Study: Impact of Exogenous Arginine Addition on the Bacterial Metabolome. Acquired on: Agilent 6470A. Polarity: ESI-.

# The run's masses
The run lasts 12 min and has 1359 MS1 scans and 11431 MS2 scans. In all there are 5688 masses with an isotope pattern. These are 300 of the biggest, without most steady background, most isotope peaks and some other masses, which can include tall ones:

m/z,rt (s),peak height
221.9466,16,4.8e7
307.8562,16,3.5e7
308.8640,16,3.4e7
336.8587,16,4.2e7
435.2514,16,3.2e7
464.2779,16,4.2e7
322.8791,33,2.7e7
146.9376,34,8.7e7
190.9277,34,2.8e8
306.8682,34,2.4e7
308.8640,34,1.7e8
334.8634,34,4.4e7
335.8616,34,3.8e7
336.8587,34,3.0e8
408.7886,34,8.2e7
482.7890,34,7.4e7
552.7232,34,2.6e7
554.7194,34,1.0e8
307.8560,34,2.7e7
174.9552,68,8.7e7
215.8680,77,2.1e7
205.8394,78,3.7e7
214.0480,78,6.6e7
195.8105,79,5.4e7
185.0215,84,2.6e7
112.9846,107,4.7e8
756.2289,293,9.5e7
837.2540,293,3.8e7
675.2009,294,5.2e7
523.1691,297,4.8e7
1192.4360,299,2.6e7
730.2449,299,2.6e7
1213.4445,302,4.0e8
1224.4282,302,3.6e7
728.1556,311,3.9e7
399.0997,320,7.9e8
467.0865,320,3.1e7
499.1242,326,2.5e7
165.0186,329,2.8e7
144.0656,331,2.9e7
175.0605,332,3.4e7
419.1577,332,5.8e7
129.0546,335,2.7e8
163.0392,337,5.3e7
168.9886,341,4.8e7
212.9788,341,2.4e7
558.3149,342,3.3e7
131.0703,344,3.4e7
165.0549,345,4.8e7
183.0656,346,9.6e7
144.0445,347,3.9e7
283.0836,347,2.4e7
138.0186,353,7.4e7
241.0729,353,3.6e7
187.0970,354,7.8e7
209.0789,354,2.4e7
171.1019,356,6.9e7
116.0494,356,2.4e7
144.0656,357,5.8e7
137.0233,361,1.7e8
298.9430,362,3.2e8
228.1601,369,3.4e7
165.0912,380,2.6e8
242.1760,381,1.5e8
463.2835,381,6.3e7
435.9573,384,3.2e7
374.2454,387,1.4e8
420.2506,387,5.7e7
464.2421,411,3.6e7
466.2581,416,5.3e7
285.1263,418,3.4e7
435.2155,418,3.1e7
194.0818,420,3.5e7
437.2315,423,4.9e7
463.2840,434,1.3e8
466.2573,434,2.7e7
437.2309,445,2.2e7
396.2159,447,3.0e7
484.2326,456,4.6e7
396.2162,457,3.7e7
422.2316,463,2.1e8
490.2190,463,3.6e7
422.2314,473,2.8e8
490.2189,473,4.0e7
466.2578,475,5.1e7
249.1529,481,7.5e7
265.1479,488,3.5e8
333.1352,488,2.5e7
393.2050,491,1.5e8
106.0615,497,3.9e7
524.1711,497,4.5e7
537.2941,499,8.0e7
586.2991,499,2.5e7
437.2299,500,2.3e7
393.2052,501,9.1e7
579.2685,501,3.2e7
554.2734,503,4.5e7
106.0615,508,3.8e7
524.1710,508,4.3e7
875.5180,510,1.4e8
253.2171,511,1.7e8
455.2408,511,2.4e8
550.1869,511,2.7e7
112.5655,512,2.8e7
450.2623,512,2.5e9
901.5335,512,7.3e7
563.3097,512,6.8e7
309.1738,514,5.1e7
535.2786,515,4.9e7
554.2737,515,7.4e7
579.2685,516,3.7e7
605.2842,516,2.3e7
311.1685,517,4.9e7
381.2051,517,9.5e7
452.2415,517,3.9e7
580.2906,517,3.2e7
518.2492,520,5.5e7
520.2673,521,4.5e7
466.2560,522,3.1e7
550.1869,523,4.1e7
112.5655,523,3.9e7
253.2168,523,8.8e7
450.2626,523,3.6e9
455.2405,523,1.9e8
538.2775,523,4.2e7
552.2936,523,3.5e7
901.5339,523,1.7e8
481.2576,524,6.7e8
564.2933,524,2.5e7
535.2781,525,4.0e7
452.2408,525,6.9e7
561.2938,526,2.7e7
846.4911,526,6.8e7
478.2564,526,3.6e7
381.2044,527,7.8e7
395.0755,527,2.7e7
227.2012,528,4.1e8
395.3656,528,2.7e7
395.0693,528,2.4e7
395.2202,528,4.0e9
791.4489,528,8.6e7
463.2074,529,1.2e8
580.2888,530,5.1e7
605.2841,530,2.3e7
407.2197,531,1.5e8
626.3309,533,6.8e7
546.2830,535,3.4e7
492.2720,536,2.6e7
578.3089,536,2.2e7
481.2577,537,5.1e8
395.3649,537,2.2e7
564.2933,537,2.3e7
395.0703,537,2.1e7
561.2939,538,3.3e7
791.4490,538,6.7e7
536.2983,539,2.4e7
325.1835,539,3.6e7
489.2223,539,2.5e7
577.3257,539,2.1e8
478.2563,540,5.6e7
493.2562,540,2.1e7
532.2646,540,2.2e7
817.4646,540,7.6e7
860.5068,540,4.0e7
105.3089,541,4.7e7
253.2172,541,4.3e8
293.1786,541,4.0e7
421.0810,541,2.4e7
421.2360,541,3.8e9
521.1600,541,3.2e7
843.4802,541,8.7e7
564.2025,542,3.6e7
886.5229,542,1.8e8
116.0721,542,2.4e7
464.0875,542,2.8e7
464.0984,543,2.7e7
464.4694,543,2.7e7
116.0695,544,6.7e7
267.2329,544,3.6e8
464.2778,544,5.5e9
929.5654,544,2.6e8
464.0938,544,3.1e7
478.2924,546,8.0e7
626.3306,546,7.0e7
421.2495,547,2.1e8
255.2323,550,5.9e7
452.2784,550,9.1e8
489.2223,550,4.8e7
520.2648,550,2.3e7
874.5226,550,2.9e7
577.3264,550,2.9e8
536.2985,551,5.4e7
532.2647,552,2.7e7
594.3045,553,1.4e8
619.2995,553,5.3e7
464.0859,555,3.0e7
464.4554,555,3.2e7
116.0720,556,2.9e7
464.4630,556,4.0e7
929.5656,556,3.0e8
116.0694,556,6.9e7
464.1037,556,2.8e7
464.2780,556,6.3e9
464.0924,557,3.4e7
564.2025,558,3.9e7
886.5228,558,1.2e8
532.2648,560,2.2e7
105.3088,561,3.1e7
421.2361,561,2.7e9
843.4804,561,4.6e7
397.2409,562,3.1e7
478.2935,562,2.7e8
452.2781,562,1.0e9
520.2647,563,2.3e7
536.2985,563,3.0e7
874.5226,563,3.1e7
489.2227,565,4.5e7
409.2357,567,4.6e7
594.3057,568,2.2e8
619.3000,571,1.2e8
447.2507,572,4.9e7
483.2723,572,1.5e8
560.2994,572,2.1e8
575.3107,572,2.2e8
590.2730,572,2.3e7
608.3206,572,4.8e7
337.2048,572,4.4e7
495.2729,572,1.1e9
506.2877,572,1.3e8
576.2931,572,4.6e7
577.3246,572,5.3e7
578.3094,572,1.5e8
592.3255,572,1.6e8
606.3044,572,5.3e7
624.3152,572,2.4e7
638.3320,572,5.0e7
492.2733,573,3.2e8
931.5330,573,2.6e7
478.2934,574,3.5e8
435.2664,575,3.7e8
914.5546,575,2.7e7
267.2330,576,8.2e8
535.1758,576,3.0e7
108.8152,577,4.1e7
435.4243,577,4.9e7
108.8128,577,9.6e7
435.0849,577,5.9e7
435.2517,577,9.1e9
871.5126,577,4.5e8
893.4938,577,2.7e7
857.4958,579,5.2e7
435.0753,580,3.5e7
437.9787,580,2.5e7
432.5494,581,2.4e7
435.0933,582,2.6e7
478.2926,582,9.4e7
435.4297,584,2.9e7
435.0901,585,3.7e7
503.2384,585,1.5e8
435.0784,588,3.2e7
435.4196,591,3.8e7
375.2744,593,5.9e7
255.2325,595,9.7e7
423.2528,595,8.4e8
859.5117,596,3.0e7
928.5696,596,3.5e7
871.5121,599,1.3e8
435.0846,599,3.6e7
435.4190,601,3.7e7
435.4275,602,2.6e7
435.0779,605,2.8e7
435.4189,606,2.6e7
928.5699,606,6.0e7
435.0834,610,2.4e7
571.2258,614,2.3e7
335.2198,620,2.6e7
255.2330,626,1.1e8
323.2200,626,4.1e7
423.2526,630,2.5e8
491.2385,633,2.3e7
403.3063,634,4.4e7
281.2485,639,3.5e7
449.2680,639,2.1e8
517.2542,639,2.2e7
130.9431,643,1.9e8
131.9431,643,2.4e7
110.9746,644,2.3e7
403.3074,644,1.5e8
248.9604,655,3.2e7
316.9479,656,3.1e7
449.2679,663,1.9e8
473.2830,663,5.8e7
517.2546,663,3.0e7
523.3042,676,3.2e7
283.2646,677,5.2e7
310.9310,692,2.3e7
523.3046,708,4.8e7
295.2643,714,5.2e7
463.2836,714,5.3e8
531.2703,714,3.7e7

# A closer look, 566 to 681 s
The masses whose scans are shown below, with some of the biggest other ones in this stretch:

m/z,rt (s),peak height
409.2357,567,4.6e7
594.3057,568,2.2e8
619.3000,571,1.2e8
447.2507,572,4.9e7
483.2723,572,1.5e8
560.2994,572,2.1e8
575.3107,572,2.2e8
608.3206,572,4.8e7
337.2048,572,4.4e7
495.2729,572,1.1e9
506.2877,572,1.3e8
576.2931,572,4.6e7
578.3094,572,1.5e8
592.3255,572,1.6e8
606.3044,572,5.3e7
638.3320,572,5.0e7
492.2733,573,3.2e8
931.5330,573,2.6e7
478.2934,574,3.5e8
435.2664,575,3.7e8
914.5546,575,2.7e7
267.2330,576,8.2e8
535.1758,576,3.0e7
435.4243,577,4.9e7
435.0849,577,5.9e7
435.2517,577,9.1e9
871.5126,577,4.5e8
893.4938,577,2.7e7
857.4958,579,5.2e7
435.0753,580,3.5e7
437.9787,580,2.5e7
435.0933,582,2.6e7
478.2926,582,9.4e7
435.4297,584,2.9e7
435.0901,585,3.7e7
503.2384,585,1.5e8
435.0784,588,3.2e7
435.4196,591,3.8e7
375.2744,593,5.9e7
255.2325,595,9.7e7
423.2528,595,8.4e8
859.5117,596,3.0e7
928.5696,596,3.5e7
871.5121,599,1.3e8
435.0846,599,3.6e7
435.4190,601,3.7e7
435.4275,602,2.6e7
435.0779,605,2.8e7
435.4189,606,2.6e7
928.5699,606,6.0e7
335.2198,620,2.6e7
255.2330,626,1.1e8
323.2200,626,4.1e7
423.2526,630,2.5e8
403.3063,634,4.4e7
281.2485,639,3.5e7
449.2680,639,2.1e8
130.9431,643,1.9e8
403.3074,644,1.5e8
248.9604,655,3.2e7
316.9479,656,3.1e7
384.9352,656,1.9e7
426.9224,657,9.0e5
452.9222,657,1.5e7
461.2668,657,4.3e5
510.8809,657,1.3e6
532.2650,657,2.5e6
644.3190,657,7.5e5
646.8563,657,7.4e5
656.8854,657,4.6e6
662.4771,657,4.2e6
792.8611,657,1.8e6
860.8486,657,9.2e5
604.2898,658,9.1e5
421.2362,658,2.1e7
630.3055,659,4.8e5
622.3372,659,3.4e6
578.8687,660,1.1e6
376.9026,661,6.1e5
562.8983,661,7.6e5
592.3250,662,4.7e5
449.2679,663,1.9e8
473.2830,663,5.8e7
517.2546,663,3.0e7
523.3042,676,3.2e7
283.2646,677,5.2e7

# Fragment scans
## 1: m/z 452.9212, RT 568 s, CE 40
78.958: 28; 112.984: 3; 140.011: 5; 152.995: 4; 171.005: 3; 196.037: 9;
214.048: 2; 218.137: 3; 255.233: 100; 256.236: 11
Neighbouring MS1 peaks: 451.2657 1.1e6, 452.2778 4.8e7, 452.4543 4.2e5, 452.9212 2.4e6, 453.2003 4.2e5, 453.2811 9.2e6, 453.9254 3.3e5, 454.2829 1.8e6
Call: Reads as inorganic or metal-containing ion. This scan alone may not settle the call. The spectrum may be mixed.

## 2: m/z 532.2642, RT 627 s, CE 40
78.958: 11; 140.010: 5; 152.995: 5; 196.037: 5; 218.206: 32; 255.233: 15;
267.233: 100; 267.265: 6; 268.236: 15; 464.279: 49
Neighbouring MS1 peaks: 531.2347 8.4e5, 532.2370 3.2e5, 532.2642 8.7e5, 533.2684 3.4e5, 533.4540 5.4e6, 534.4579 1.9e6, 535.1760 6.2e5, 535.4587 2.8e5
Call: Tentatively the lipid LPE 17:1 (C22H44NO7P, [M-H+HCOONa]-). Another ion of the same compound would help confirm this.
Fragment ions: m/z 267.233 C17H31O2-; m/z 78.958 O3P-

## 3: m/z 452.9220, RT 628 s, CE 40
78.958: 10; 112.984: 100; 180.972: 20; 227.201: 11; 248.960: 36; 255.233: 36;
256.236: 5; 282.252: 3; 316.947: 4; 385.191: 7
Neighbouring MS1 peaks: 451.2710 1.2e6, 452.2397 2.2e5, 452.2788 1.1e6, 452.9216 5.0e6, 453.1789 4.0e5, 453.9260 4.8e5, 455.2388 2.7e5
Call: Reads as inorganic or metal-containing ion.

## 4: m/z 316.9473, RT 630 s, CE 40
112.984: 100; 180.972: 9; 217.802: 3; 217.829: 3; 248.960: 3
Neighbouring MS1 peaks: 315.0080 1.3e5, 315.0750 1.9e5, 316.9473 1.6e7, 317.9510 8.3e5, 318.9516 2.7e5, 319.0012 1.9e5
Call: Reads as salt cluster ion (C5HO6F6Na2-). Possibly formed in the source.

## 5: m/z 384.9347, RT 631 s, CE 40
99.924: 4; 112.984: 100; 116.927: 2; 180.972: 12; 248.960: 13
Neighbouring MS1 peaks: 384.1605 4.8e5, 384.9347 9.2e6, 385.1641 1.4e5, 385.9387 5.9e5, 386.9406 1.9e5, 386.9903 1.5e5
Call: Reads as salt cluster ion (C6O6F9Na2-).

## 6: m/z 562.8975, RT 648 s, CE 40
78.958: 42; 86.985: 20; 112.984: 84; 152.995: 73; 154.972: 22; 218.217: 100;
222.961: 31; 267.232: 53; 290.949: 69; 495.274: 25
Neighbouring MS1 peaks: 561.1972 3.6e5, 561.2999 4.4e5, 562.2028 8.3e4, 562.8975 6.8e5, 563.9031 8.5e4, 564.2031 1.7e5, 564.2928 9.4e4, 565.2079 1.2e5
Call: Reads as inorganic or metal-containing ion.

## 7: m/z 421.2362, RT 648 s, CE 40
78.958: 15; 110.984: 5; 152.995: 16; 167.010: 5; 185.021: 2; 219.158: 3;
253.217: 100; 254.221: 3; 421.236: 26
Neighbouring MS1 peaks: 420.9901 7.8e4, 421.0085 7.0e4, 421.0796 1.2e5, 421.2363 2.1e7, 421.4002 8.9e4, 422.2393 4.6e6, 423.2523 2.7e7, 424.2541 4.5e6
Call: Likely formula C20H39O7P ([M-H]-, ion C20H38O7P-). Class: Glycerophospholipids.
Ranked candidates for C20H39O7P [M-H]-: CCCCCCC=CCCCCCCCC(=O)OCC(O)COP(=O)(O)OC (in silico), p=17%; CCCCCCC=CCCCCCCCC(=O)OC(CO)COP(=O)(O)OC (in silico), p=4%; none of these, p=79%
Fragment ions: m/z 421.236 C20H38O7P- precursor; m/z 253.217 C16H29O2-; m/z 167.010 C4H8O5P-; m/z 152.995 C3H6O5P-; m/z 110.984 CH4O4P-; m/z 78.958 O3P-

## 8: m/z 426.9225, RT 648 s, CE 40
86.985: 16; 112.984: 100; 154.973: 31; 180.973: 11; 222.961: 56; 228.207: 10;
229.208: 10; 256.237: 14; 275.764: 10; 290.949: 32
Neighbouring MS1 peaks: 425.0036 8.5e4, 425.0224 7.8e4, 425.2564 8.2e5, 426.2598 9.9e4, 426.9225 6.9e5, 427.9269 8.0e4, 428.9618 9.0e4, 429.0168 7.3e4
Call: Reads as inorganic or metal-containing ion.

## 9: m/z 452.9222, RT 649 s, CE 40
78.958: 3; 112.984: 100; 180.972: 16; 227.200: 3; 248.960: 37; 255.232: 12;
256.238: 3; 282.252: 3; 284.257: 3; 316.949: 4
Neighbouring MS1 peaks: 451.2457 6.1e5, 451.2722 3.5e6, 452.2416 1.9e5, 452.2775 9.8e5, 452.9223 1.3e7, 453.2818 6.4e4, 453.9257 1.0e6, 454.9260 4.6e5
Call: Reads as inorganic or metal-containing ion.

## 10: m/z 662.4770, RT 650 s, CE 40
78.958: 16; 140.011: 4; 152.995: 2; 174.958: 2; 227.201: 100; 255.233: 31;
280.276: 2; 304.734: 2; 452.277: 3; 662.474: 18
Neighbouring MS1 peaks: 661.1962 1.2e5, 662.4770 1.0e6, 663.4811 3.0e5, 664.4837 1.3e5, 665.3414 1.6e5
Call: The fragments point to phosphatidylethanolamine: PE 14:0_16:0, C35H70NO8P, [M-H]-.
Fragment ions: m/z 662.474 C35H69NO8P- precursor; m/z 255.233 C16H31O2-; m/z 227.201 C14H27O2-; m/z 78.958 O3P-

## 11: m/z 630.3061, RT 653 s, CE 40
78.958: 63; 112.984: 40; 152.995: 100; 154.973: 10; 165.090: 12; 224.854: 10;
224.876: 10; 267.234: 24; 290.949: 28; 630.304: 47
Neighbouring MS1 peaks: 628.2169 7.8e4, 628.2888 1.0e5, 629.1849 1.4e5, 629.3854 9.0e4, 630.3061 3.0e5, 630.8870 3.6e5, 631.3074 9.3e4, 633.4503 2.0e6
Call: Ion formula probably C30H49NO11P-. The spectrum may be mixed.
Fragment ions: m/z 630.304 C30H49NO11P- precursor; m/z 165.090 C10H13O2-; m/z 152.995 C3H6O5P-; m/z 78.958 O3P-

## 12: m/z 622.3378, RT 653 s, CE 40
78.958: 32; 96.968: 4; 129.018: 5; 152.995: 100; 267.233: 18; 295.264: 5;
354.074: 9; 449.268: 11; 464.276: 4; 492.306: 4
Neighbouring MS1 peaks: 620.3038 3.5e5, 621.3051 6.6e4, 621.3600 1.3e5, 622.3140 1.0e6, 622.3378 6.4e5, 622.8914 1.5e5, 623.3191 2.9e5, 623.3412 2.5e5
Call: Likely formula C29H54NO11P ([M-H]-, ion C29H53NO11P-). Class: Glycerophospholipids. This scan alone may not settle the call. The spectrum may be mixed.
Fragment ions: m/z 464.276 C22H43NO7P-; m/z 267.233 C17H31O2-; m/z 152.995 C3H6O5P-; m/z 129.018 C5H5O4-; m/z 96.968 H2O4P-; m/z 78.958 O3P-

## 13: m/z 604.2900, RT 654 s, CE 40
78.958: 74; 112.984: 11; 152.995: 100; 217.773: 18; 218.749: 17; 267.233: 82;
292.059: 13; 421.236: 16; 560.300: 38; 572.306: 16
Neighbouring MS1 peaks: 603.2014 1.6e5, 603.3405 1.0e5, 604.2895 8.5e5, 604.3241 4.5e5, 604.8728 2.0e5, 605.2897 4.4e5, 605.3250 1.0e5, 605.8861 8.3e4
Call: Ion formula probably C28H47NO11P-. Class: Glycerophospholipids.
Fragment ions: m/z 292.059 C17H10NO4-; m/z 267.233 C17H31O2-; m/z 152.995 C3H6O5P-; m/z 78.958 O3P-

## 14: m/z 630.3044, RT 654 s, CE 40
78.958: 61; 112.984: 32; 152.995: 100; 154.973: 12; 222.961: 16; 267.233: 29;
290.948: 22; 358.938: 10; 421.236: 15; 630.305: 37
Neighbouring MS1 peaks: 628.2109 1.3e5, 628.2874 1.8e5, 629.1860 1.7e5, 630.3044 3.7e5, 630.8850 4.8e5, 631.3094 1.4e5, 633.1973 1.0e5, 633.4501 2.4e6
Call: Ion formula probably C30H49NO11P-. The spectrum may be mixed.
Fragment ions: m/z 630.305 C30H49NO11P- precursor; m/z 154.973 C2H4O6P-; m/z 152.995 C3H6O5P-; m/z 78.958 O3P-

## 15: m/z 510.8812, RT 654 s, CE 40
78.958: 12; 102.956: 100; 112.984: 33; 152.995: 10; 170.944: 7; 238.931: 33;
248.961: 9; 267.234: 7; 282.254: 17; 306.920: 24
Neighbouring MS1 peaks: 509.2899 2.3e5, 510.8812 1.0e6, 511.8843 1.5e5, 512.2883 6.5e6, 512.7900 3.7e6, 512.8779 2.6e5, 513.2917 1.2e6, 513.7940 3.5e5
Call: Reads as inorganic or metal-containing ion.

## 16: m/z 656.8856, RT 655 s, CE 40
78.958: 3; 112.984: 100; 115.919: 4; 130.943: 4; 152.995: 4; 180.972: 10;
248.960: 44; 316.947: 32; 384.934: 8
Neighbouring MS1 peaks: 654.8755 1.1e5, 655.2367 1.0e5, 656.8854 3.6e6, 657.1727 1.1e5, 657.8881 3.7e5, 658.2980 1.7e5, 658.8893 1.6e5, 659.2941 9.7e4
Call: Reads as inorganic or metal-containing ion.

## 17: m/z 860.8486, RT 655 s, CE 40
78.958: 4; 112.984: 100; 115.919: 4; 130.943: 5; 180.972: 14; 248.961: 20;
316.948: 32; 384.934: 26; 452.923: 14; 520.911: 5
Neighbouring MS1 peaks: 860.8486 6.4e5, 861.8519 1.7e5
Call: Reads as salt cluster ion (C13H9O22F6Na10-).

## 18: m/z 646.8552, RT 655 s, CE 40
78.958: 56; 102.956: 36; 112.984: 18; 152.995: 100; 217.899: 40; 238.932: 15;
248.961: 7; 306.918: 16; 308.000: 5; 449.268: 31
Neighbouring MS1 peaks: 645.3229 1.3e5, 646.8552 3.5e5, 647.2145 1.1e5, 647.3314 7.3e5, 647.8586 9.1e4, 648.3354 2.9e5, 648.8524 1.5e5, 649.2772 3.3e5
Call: Reads as inorganic or metal-containing ion. This scan alone may not settle the call. The spectrum may be mixed.

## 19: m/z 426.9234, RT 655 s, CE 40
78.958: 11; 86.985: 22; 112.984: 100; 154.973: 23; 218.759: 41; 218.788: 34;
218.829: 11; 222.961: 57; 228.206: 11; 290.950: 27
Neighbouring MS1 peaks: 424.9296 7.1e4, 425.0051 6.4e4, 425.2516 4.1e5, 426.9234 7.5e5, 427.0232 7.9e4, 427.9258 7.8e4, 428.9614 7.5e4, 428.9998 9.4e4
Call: Reads as inorganic or metal-containing ion.

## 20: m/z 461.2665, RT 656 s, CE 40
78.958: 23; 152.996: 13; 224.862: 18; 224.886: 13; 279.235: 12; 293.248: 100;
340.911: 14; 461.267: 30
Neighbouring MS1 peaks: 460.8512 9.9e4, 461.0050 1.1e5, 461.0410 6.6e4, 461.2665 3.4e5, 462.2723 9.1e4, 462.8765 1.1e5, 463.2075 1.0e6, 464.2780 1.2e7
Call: Ion formula probably C23H42O7P-.
Ranked candidates for C23H43O7P [M-H]-: CCCCCC=CCC=CCCCCCCCC(=O)OCC(O)COP(=O)(O)OCC, p=23%; none of these, p=77%
Fragment ions: m/z 461.267 C23H42O7P- precursor; m/z 293.248 C19H33O2-; m/z 152.996 C3H6O5P-; m/z 78.958 O3P-

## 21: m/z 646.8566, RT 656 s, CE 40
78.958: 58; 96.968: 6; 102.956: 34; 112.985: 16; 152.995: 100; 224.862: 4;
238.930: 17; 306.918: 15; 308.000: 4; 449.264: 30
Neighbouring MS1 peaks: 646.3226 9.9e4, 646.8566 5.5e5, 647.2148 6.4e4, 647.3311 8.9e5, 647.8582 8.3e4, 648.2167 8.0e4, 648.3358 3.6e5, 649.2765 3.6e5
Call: Reads as inorganic or metal-containing ion. This scan alone may not settle the call. The spectrum may be mixed.

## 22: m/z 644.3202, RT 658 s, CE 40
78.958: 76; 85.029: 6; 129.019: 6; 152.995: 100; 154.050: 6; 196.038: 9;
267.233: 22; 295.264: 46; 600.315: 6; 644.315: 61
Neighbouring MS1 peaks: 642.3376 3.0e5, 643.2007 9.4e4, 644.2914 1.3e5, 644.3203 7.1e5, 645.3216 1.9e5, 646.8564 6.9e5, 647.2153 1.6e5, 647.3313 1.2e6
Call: Ion formula probably C29H52NNaO11P-. Class: Glycerophospholipids. Another ion of the same compound would help confirm this.
Fragment ions: m/z 644.315 C29H52NNaO11P- precursor; m/z 295.264 C19H35O2-; m/z 154.050 C7H8NO3-; m/z 129.019 C5H5O4-; m/z 85.029 C4H5O2-; m/z 78.958 O3P-

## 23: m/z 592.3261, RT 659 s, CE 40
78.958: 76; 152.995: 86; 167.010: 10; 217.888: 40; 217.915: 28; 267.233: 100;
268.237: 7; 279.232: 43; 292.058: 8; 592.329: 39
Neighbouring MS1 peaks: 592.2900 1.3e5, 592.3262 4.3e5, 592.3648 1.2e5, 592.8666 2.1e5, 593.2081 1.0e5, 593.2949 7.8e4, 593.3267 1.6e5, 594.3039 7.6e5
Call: Likely formula C28H52NO10P ([M-H]-, ion C28H51NO10P-). Class: Glycerophospholipids. The spectrum may be mixed.
Ranked candidates for C28H52NO10P [M-H]-: CCCCCCCC=CCCCCCCCC(=O)OCC(O)COP(=O)(O)OCC(NC(=O)CCCC)C(=O)O, p=28%; CCCCCCCC=CCCCCCCCC(=O)NC(COP(=O)(O)OCC(O)COC(=O)CCCC)C(=O)O, p=7%; CCCCCCCCC=CCCCCCCCC(=O)OCC(O)COP(=O)(O)OCC(NC(=O)CCC)C(=O)O, p=5%; CCCCCCC=CCCCCCCCC(=O)OCC(O)COP(=O)(O)OCC(NC(=O)CCCCC)C(=O)O, p=3%; none of these, p=57%
Fragment ions: m/z 292.058 C10H15NO7P-; m/z 279.232 C18H31O2-; m/z 267.233 C17H31O2-; m/z 167.010 C4H8O5P-; m/z 152.995 C3H6O5P-; m/z 78.958 O3P-

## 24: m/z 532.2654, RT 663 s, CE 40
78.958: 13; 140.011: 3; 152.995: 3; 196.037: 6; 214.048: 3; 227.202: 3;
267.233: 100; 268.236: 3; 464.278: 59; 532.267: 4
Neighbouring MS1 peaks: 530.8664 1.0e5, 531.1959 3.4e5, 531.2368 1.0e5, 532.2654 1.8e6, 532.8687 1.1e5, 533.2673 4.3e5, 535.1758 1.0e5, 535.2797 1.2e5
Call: Ion formula probably C23H44NNaO9P-. Another ion of the same compound would help confirm this.

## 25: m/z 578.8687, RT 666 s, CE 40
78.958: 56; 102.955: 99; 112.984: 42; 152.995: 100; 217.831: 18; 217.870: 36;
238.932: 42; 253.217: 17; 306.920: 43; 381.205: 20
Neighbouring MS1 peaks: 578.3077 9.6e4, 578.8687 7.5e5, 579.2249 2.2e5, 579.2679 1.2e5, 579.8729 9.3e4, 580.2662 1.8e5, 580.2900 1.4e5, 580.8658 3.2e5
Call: Reads as inorganic or metal-containing ion. This scan alone may not settle the call.

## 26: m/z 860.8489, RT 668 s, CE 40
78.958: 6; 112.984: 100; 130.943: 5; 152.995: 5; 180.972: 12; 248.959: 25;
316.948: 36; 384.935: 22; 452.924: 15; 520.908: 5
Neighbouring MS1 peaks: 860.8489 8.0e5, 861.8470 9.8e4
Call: Reads as salt cluster ion (C13H9O22F6Na10-).

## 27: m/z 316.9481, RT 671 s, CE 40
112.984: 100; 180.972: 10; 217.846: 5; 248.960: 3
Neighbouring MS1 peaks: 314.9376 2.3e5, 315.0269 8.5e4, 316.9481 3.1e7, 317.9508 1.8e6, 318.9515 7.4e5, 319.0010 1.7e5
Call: Reads as salt cluster ion (C5HO6F6Na2-).

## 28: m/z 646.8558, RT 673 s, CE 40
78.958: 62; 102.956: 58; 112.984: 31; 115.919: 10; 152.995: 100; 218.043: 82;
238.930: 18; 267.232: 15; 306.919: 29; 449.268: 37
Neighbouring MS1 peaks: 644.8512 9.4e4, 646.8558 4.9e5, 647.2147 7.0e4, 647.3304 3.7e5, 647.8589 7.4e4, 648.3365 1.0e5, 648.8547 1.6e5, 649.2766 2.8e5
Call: Reads as inorganic or metal-containing ion. This scan alone may not settle the call.

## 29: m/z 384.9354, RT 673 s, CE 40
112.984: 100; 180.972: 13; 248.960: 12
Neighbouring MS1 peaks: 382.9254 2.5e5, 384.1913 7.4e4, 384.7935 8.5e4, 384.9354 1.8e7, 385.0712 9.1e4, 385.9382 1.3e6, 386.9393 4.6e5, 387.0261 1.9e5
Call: Reads as salt cluster ion (C6O6F9Na2-).

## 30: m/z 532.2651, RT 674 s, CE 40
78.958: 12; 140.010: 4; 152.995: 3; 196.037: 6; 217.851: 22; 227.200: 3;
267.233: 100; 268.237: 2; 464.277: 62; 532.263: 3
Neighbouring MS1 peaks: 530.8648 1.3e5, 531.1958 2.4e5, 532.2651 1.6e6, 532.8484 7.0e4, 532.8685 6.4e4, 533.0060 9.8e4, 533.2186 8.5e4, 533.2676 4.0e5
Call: Ion formula probably C23H44NNaO9P-. Another ion of the same compound would help confirm this.
Fragment ions: m/z 532.263 C23H44NNaO9P- precursor; m/z 464.277 C22H43NO7P- loss of CHNaO2; m/z 267.233 C17H31O2-; m/z 78.958 O3P-

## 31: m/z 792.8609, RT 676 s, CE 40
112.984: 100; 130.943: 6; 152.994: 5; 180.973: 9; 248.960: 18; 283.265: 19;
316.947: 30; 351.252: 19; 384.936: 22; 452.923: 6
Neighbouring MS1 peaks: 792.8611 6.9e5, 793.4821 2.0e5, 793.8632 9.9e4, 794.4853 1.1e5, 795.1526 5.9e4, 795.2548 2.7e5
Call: Reads as salt cluster ion (C12H8O20F6Na9-).

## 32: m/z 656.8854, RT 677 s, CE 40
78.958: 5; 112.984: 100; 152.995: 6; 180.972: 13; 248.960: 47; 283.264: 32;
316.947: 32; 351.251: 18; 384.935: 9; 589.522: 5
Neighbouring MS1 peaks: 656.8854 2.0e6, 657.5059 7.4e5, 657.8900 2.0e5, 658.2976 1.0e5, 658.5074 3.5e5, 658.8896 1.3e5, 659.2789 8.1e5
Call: Reads as inorganic or metal-containing ion.

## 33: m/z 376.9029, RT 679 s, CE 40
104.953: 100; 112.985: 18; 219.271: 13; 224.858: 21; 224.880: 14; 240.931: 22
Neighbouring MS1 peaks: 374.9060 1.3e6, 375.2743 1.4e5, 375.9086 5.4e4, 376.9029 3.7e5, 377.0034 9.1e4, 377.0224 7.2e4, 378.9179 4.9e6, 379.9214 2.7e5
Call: Reads as inorganic or metal-containing ion.

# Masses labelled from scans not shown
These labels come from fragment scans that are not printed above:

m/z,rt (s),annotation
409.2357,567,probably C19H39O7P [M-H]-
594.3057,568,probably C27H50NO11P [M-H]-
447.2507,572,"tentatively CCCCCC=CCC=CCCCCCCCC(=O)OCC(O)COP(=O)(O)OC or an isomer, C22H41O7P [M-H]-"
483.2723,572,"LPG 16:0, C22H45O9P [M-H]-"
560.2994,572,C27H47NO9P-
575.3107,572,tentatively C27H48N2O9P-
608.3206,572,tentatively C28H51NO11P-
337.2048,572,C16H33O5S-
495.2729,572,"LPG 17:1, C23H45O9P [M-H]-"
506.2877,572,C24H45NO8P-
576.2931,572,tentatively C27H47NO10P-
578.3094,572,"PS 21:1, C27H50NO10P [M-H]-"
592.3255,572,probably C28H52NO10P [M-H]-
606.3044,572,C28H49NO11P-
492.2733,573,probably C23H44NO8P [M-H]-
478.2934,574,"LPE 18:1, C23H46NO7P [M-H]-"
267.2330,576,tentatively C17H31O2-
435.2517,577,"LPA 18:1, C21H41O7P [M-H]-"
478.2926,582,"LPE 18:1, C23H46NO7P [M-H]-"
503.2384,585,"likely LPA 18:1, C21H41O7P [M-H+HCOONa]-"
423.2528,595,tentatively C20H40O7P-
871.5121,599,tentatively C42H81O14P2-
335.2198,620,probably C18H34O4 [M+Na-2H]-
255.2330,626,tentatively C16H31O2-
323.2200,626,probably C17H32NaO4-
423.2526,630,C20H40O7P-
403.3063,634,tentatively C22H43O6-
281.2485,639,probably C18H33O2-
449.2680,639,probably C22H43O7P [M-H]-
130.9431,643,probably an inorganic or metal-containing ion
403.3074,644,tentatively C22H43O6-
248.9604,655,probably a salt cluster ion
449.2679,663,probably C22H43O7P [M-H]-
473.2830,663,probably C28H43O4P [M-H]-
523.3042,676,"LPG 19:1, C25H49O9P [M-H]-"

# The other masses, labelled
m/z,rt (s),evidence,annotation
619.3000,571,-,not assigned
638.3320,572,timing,probably [M+HCOO]- of the molecule that gives 592.3255 (C28H52NO10P)
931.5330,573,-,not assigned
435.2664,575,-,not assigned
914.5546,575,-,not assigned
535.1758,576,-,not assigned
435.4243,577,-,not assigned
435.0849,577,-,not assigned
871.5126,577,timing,probably [2M-H]- of the molecule that gives 435.2517 (LPA 18:1)
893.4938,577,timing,probably [2M+Na-2H]- of the molecule that gives 435.2517 (LPA 18:1)
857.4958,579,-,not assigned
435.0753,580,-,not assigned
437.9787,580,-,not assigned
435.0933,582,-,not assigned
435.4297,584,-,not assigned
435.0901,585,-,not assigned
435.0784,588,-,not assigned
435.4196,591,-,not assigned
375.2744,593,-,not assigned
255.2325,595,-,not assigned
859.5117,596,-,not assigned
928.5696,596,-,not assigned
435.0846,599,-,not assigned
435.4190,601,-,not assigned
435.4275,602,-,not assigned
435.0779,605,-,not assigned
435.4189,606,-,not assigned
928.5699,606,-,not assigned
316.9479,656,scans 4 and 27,probably a salt cluster ion
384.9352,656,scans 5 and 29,probably a salt cluster ion
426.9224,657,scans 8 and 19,probably an inorganic or metal-containing ion
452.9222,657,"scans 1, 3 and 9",probably an inorganic or metal-containing ion
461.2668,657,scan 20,tentatively C23H42O7P-
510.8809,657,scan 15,probably an inorganic or metal-containing ion
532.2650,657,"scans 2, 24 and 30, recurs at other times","tentatively LPE 17:1, C22H44NO7P [M-H+HCOONa]-, often an added standard (perhaps background, or a peak's tail)"
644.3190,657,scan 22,tentatively C29H52NNaO11P-
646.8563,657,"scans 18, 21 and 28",probably an inorganic or metal-containing ion
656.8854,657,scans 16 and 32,probably an inorganic or metal-containing ion
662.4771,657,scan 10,"PE 14:0_16:0, C35H70NO8P [M-H]-"
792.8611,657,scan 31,probably a salt cluster ion
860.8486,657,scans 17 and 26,probably a salt cluster ion
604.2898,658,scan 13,tentatively C28H47NO11P-
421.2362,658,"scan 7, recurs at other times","probably C20H39O7P [M-H]- (perhaps background, or a peak's tail)"
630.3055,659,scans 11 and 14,tentatively C30H49NO11P- (the spectrum may be mixed)
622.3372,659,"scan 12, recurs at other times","probably C29H54NO11P [M-H]- (the spectrum may be mixed) (perhaps background, or a peak's tail)"
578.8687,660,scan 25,probably an inorganic or metal-containing ion
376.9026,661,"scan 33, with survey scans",probably an isotope peak of 374.9060
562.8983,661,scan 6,probably an inorganic or metal-containing ion
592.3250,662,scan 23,probably C28H52NO10P [M-H]- (the spectrum may be mixed)
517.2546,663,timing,probably [M-H+HCOONa]- of the molecule that gives 449.2679 (C22H43O7P)
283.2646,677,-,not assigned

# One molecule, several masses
- At 572 s, 2 masses probably come from one molecule, C28H52NO10P: 592.3255 [M-H]- and 638.3320 [M+HCOO]-.
- At 577 s, 3 masses probably come from one molecule, LPA 18:1 (C21H41O7P): 435.2517 [M-H]-, 871.5126 [2M-H]- and 893.4938 [2M+Na-2H]-.
- At 663 s, 2 masses probably come from one molecule, C22H43O7P: 449.2679 [M-H]- and 517.2546 [M-H+HCOONa]-.